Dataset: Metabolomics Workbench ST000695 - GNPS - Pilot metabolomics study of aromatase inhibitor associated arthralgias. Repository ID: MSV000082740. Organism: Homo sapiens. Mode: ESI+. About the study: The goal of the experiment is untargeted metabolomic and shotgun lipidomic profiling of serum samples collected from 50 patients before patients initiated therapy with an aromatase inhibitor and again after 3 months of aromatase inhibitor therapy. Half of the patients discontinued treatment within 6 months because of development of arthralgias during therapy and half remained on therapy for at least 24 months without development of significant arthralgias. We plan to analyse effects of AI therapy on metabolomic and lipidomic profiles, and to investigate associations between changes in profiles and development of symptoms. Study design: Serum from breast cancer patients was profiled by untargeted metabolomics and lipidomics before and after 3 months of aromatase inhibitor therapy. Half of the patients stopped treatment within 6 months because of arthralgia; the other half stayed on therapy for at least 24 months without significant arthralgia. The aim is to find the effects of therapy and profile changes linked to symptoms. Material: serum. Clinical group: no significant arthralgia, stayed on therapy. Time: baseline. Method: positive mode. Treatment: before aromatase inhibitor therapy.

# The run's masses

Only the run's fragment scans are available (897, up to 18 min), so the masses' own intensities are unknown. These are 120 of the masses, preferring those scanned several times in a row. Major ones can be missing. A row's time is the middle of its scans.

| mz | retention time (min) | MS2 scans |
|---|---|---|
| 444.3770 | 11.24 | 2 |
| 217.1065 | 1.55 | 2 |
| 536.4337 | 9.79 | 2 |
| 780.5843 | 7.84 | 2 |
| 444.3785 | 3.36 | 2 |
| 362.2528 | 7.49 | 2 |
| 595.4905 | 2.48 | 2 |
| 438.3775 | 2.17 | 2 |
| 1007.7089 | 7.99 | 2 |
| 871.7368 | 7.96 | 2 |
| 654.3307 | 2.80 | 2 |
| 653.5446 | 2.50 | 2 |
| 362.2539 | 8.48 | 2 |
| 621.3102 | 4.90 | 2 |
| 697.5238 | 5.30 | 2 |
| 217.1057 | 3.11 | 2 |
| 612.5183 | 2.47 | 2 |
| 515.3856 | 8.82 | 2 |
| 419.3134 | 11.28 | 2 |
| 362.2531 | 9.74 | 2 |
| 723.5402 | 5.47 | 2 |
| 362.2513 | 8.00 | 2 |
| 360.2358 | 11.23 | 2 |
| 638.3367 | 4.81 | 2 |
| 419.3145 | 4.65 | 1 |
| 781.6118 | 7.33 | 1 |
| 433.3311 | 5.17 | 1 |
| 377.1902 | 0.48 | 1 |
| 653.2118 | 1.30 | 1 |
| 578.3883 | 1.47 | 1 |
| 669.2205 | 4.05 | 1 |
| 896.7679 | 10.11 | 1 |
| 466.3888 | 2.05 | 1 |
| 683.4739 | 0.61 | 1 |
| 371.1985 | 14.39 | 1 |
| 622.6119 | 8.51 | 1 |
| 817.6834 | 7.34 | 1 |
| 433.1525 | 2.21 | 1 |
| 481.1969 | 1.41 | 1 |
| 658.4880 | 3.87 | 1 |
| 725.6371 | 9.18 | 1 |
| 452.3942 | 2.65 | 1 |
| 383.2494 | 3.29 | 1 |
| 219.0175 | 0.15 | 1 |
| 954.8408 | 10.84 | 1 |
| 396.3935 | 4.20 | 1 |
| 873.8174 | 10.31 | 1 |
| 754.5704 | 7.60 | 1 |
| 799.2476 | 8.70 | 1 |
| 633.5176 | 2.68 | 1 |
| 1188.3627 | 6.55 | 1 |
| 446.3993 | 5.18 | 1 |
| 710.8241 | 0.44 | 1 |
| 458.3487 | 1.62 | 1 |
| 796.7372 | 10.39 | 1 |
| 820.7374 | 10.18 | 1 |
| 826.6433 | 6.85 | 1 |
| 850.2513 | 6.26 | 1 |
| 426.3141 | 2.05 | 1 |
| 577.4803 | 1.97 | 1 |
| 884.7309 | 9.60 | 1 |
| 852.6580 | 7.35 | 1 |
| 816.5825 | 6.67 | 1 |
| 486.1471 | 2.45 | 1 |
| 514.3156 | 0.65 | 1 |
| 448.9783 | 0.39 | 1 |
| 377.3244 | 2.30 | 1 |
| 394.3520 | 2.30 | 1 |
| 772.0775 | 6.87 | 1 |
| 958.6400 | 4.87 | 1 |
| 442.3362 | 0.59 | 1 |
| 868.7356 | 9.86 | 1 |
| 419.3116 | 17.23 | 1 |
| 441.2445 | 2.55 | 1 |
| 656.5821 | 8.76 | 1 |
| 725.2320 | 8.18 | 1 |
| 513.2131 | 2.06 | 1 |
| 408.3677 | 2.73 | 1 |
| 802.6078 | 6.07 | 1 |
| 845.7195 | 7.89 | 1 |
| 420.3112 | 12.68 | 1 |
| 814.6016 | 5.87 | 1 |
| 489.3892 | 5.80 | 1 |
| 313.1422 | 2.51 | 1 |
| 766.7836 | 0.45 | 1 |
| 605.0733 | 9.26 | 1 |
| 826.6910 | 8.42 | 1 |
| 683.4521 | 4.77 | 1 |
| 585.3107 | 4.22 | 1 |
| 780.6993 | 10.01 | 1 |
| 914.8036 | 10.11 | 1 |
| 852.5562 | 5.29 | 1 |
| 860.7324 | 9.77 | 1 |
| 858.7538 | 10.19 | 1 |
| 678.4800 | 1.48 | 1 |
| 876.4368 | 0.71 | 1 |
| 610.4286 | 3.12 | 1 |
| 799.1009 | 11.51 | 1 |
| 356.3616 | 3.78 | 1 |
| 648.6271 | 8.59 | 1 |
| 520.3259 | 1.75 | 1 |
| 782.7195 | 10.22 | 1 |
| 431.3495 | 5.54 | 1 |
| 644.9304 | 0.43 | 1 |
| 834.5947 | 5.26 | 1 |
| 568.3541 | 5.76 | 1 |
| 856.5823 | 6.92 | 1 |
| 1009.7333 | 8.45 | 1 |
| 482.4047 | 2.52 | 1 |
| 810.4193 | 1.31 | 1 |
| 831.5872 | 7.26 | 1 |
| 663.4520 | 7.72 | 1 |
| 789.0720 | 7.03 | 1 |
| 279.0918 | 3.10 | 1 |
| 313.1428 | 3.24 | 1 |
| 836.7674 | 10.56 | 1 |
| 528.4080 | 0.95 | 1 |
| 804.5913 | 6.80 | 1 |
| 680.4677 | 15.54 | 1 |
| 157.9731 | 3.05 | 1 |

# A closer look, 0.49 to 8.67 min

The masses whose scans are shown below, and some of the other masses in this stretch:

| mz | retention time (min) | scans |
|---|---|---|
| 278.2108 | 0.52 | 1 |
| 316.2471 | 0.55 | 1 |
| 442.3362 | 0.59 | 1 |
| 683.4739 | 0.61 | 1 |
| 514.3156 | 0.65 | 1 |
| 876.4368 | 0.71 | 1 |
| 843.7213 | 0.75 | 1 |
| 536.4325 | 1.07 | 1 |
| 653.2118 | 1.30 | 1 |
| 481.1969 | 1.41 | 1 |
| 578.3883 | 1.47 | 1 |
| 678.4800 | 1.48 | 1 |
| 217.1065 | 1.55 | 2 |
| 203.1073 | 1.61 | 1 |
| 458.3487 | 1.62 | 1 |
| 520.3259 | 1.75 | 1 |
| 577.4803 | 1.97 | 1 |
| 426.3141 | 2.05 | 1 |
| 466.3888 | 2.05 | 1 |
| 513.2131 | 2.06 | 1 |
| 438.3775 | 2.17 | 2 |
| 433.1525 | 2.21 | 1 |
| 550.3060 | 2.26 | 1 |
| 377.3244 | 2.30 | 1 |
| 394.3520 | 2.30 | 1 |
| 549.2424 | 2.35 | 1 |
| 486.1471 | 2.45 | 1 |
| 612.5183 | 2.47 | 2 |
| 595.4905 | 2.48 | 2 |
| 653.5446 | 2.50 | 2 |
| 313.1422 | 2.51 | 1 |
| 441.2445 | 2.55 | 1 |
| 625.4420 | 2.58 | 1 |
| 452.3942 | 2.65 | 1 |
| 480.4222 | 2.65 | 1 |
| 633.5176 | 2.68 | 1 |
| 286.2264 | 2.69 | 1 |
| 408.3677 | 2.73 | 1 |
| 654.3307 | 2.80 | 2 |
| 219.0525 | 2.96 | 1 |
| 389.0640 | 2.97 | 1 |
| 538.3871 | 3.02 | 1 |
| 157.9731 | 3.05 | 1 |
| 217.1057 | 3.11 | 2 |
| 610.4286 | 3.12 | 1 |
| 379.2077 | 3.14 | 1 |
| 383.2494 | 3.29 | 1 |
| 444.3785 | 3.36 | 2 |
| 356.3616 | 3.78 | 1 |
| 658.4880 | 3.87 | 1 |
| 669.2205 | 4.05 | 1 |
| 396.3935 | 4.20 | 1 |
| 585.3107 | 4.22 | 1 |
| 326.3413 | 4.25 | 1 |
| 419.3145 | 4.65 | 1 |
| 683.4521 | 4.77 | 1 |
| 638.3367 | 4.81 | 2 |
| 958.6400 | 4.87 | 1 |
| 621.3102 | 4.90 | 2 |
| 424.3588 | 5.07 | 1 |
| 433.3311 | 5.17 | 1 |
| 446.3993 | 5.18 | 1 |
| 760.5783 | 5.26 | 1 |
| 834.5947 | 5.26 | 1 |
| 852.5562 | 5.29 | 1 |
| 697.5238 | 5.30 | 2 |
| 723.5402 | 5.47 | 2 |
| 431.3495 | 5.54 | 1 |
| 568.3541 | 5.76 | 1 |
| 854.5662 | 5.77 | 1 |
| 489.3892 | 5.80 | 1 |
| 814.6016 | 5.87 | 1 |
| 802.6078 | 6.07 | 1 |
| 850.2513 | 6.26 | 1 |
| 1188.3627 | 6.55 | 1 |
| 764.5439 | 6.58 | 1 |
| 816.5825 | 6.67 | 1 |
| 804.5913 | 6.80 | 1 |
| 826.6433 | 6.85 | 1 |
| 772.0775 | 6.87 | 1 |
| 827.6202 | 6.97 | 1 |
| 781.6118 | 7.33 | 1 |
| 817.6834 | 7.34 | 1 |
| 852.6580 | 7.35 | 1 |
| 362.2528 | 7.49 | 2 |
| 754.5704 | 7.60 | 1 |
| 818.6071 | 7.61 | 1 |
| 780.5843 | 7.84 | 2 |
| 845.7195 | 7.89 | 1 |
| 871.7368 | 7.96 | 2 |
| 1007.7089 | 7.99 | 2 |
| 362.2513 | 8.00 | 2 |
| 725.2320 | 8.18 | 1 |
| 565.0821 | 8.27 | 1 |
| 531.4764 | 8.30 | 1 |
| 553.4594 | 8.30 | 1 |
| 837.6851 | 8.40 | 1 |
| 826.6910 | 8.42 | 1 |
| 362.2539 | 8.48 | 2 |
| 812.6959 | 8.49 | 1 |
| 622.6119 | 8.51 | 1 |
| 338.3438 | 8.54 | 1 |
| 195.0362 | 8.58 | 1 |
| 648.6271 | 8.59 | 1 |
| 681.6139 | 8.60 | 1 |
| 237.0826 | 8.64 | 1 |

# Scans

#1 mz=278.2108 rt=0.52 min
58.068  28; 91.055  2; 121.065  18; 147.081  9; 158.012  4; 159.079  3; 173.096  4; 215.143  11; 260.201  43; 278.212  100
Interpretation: Putatively Venlafaxine (C17H27NO2, [M+H]+): COc1ccc(C(CN(C)C)C2(O)CCCCC2)cc1. Belongs to Phenol ethers.
Peak assignments:
  278.212 C17H28NO2+ precursor
  260.201 C17H26NO+ (H2O lost)
  215.143 C15H19O+
  147.081 C10H11O+
  121.065 C8H9O+

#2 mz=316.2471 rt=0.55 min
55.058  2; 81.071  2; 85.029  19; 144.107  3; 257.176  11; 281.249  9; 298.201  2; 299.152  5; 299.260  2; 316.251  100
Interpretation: Composition C17H34NO4+; not identified further. Likely class: Fatty Acyls.
Peak assignments:
  316.251 C17H34NO4+ precursor
  257.176 C14H25O4+ (C3H9N lost)
  85.029 C4H5O2+

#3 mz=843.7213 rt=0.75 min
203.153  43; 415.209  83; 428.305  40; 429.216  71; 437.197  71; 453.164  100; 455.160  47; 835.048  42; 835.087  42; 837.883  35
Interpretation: Tentative composition C57H95O4+.

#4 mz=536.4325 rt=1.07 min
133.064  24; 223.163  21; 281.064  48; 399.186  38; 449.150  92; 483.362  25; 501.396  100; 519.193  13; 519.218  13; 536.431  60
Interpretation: Precursor loses H2O + NH3 to 501.396. No confident formula. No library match.

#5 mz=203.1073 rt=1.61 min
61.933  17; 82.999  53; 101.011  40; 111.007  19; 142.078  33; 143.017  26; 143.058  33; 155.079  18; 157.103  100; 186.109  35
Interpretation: Tentative composition C13H15O2+. This spectrum alone may not be enough to confirm it. Much of the strong signal is not assigned to this ion.

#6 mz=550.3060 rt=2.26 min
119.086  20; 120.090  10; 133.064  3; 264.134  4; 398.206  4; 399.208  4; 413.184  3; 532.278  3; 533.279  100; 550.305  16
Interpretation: Precursor loses NH3 to 533.279. Low-mass fragments fit 119.086 C9H11+. No confident formula. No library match.

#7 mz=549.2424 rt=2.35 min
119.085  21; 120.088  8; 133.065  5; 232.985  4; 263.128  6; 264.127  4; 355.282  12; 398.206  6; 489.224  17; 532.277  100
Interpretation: Precursor loses C2H4O2 to 489.224. Low-mass fragments fit 119.085 C9H11+. No confident formula. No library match.

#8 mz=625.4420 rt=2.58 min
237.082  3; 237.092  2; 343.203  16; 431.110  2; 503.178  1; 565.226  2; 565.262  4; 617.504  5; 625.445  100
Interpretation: Formula candidates: C32H66O9P+, score 0.14. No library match.

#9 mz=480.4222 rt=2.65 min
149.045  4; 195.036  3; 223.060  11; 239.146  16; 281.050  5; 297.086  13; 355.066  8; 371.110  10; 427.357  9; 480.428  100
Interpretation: Tentative composition C26H58NO6+. This scan alone may not settle the call.

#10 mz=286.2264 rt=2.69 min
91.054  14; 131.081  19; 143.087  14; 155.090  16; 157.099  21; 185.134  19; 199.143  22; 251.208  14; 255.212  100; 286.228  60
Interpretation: Low-mass fragments fit 91.054 C7H7+. No confident formula. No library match.

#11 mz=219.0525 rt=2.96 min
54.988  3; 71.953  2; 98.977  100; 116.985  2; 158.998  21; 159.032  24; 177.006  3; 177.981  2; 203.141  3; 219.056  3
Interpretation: Likely metal adduct ion.

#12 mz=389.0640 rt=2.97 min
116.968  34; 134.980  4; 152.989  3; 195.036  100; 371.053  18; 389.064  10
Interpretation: The ion at 195.036 would be the monomer if this is a proton-bound dimer. No confident formula. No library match.

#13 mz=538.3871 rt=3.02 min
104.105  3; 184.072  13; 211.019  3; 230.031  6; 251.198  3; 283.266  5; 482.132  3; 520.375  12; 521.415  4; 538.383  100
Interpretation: Composition C27H57NO7P+; not identified further. This scan alone may not settle the call.

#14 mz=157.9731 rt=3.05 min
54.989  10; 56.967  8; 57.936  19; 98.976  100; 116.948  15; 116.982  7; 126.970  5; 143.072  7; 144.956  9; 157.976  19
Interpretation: Likely inorganic or metal-containing ion.

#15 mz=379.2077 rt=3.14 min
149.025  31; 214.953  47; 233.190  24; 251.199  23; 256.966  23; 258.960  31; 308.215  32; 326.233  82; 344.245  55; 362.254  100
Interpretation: No confident formula. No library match.

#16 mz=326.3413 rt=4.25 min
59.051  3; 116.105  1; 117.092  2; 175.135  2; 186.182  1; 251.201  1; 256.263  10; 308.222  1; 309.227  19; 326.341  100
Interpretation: C21H44NO+; most likely C21H43NO as [M+H]+. No structure assigned.

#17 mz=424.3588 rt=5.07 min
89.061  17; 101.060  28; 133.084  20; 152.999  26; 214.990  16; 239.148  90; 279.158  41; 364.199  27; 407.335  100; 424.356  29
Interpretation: Precursor loses NH3 to 407.335. Low-mass fragments fit 101.060 C5H9O2+. No confident formula. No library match.

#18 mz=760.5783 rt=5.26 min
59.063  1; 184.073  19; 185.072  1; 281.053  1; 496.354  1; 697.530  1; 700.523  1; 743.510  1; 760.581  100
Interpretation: C42H83NO8P+; most likely C42H82NO8P as [M+H]+. No structure assigned.
Peak assignments:
  760.581 C42H83NO8P+ precursor
  184.073 C5H15NO4P+

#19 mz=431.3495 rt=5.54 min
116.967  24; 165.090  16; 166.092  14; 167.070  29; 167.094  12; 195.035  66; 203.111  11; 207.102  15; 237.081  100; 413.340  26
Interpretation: Precursor loses H2O to 413.340. No confident formula. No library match.

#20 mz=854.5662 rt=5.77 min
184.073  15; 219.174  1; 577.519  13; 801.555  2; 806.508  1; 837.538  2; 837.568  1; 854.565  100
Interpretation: Lipid: PC 42:10 (C50H80NO8P, [M+H]+). Only the total of carbons and double bonds is known.
Peak assignments:
  854.565 C50H81NO8P+ precursor
  806.508 C48H73NO7P+
  577.519 C37H69O4+
  219.174 C15H23O+
  184.073 C5H15NO4P+

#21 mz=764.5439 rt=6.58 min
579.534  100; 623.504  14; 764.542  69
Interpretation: Fragments are those of a phosphatidylserine. Mass fits PS 34:0, C40H78NO10P, as [M+H]+.
Peak assignments:
  764.542 C40H79NO10P+ precursor
  623.504 C34H72O7P+
  579.534 C37H71O4+

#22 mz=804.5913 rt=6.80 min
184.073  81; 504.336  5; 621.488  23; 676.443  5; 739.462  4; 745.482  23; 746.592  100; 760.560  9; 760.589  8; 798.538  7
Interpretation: The ion is best explained as C47H83NO7P+.
Peak assignments:
  760.560 C45H79NO6P+ (C2H4O lost)
  184.073 C5H15NO4P+

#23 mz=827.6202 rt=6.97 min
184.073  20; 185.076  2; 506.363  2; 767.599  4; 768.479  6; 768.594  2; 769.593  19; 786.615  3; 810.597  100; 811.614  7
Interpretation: Tentative composition C46H88N2O8P+. Another ion of the same compound would help confirm this.
Peak assignments:
  810.597 C46H85NO8P+ (NH3 lost)
  184.073 C5H15NO4P+

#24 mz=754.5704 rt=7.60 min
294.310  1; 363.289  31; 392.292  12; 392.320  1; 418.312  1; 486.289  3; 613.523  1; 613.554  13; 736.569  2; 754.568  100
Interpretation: [M+H]+ of C43H80NO7P. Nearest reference: PE O-38:4; the fit is partial. Only the total of carbons and double bonds is known. Class: ether phosphatidylethanolamine.
Peak assignments:
  754.568 C43H81NO7P+ precursor
  613.554 C41H73O3+
  392.292 C20H43NO4P+
  363.289 C23H39O3+

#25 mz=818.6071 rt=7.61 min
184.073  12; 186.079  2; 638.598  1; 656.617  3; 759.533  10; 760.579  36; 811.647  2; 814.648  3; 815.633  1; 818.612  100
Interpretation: Likely the lipid PC O-40:7 (C48H84NO7P, [M+H]+).
Peak assignments:
  818.612 C48H85NO7P+ precursor
  760.579 C46H81O6P+•
  759.533 C45H76O7P+ (C3H9N lost)
  184.073 C5H15NO4P+

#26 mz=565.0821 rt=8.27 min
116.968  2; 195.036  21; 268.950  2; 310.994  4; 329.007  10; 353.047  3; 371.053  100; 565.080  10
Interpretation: Formula candidates: C27H22N2O8PS+, score 0.13; C16H27N2O16P2+, score 0.12. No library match.

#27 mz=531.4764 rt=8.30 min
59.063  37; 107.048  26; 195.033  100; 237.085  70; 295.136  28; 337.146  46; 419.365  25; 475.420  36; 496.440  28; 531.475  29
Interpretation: Tentative composition C35H63O3+. This scan alone may not settle the call.

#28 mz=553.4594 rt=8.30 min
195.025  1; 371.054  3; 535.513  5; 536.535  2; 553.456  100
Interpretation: Composition C35H62NaO3+; not identified further. Another ion of the same compound would help confirm this.

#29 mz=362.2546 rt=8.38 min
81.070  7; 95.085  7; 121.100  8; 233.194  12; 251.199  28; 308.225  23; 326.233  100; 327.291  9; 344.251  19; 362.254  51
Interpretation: Precursor loses 2 H2O to 326.233, 3 H2O to 308.225. Low-mass fragments fit 81.070 C6H9+. Formula candidates: C18H36NO6+, score 0.10. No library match.

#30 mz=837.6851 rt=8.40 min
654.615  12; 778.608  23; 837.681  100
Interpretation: Likely the lipid SM 42:1;O2 (C47H95N2O6P, [M+Na]+).
Peak assignments:
  837.681 C47H95N2NaO6P+ precursor
  778.608 C44H86NNaO6P+ (C3H9N lost)

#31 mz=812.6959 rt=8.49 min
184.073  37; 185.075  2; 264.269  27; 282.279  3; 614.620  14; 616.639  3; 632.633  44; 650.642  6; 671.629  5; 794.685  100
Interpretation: Precursor loses H2O to 794.685, C6H12O6 to 632.633. No confident formula. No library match.

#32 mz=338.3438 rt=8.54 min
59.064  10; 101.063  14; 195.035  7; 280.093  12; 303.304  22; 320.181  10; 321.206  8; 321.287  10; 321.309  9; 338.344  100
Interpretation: No confident formula. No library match.

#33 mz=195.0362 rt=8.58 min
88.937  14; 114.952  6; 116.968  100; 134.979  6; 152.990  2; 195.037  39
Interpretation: Likely inorganic or metal-containing ion.

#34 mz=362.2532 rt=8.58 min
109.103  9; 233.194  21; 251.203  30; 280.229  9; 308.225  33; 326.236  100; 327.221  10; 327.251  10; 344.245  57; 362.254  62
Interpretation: Tentative composition C18H36NO6+. This scan alone may not settle the call.

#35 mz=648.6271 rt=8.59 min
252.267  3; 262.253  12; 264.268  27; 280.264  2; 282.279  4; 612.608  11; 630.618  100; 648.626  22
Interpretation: Tentatively the lipid Cer 42:2;O2 (C42H81NO3, [M+H]+).
Peak assignments:
  648.626 C42H82NO3+ precursor
  630.618 C42H80NO2+ (H2O lost)
  612.608 C42H78NO+ (2 H2O lost)
  264.268 C18H34N+
  262.253 C18H32N+

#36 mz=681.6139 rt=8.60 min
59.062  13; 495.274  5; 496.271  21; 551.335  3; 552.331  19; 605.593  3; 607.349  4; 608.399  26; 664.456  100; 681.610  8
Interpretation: Composition C41H81N2O5+; not identified further. Another ion of the same compound would help confirm this. Much of the strong signal is not assigned to this ion.

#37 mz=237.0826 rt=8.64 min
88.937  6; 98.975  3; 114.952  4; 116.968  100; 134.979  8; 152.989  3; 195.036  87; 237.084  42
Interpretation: Likely inorganic or metal-containing ion.

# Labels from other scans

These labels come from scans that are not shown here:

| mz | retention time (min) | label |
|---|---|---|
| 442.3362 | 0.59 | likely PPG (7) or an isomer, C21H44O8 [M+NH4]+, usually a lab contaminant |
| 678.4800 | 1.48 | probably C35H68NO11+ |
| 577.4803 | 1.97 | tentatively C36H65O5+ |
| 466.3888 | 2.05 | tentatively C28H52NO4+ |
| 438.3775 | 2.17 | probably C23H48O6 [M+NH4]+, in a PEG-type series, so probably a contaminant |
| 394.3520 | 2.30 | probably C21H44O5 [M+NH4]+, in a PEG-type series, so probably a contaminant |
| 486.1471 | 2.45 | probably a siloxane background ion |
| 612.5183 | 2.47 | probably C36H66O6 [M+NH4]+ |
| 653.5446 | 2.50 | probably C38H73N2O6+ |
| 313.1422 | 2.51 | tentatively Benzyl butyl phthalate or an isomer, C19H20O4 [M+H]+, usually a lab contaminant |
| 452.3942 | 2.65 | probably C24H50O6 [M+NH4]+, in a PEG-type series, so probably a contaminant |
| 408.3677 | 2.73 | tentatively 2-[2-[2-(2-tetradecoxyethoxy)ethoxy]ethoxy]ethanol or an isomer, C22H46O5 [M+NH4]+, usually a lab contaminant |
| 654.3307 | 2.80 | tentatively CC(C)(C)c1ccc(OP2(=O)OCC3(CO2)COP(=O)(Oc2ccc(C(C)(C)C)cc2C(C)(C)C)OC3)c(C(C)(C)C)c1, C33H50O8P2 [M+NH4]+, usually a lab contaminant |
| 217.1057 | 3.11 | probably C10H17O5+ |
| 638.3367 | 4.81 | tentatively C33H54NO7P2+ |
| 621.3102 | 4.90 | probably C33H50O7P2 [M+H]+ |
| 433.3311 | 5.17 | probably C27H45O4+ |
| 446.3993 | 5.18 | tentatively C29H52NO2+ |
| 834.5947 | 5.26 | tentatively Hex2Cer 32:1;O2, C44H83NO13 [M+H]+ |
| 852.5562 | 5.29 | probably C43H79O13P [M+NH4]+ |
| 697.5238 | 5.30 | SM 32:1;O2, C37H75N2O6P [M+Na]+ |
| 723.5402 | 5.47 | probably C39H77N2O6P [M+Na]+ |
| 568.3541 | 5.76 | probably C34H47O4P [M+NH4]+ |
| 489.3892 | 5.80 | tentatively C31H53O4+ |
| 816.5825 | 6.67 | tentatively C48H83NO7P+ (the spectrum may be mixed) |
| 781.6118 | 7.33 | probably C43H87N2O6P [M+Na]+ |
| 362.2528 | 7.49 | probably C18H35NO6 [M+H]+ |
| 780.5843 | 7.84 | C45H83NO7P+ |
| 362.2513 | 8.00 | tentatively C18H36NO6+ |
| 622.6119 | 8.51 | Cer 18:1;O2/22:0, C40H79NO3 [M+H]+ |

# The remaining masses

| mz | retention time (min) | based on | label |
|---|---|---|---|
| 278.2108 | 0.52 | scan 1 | putatively Venlafaxine, C17H27NO2 [M+H]+ |
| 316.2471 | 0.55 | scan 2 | C17H34NO4+ |
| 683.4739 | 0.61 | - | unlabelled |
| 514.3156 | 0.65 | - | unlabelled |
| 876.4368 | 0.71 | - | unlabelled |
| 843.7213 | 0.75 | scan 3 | tentatively C57H95O4+ |
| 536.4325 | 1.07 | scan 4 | unlabelled |
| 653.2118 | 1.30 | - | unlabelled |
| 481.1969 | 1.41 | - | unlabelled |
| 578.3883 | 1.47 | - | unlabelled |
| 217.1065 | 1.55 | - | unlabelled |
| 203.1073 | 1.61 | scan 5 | tentatively C13H15O2+ (the spectrum may be mixed) |
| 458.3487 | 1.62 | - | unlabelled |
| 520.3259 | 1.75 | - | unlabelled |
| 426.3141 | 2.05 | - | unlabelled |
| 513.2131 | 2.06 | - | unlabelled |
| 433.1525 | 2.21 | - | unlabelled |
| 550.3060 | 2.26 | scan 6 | unlabelled |
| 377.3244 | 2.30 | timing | probably [M+H]+ of the molecule that gives 394.3520 (C21H44O5), in a PEG-type series, so probably a contaminant |
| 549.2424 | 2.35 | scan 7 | unlabelled |
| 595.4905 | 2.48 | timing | probably [M+H]+ of the molecule that gives 612.5183 (C36H66O6) |
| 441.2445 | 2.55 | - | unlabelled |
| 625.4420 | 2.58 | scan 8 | unlabelled |
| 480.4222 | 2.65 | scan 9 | tentatively C26H58NO6+ |
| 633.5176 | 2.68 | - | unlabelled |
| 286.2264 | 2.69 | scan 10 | unlabelled |
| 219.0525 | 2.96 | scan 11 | probably a metal adduct ion |
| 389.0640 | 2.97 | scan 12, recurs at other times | unlabelled (perhaps background, or a peak's tail) |
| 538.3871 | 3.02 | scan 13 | probably C27H57NO7P+ |
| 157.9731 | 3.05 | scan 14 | probably an inorganic or metal-containing ion |
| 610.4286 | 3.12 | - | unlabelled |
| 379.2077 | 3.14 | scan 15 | unlabelled |
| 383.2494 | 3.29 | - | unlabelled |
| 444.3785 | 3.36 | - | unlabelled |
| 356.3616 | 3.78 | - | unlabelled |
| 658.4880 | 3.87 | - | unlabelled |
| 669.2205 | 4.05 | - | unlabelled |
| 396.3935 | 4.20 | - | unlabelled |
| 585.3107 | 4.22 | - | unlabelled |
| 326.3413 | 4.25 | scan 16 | probably C21H43NO [M+H]+ |
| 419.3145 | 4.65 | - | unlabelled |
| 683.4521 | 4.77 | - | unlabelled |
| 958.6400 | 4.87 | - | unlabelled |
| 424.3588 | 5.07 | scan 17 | unlabelled |
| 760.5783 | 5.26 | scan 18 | probably C42H82NO8P [M+H]+ |
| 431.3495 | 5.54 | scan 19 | unlabelled |
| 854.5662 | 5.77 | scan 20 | PC 42:10, C50H80NO8P [M+H]+ |
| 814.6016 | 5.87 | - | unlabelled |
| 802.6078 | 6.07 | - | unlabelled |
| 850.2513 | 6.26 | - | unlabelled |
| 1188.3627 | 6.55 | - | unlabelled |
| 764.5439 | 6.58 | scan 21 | PS 34:0, C40H78NO10P [M+H]+ |
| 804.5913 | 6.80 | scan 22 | C47H83NO7P+ |
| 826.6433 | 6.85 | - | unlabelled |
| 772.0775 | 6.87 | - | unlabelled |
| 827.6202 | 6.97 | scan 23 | tentatively C46H88N2O8P+ |
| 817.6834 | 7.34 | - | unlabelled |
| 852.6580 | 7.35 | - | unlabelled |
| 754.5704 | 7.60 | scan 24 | tentatively PE O-38:4 or an isomer, C43H80NO7P [M+H]+ |
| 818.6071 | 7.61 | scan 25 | likely PC O-40:7, C48H84NO7P [M+H]+ |
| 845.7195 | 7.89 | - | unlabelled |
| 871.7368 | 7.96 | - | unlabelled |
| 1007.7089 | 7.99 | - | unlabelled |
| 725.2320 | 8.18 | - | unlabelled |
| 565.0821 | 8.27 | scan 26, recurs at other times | unlabelled (perhaps background, or a peak's tail) |
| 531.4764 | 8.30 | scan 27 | tentatively C35H63O3+ |
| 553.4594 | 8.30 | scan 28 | probably C35H62NaO3+ |
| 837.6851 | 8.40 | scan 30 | likely SM 42:1;O2, C47H95N2O6P [M+Na]+ |
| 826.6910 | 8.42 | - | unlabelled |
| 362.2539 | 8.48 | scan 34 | tentatively C18H36NO6+ |
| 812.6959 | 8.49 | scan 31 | unlabelled |
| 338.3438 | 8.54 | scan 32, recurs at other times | unlabelled (perhaps background, or a peak's tail) |
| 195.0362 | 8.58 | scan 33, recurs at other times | probably an inorganic or metal-containing ion (perhaps background, or a peak's tail) |
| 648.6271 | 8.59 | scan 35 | tentatively Cer 42:2;O2, C42H81NO3 [M+H]+ |
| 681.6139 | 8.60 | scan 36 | probably C41H81N2O5+ (the spectrum may be mixed) |
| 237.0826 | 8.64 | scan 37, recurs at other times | probably an inorganic or metal-containing ion (perhaps background, or a peak's tail) |

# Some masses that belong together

- At 2.30 min, 2 masses probably come from one molecule, C21H44O5, in a PEG-type series, so probably a contaminant: 394.3520 [M+NH4]+ and 377.3244 [M+H]+.
- At 2.47 min, 2 masses probably come from one molecule, C36H66O6: 612.5183 [M+NH4]+ and 595.4905 [M+H]+.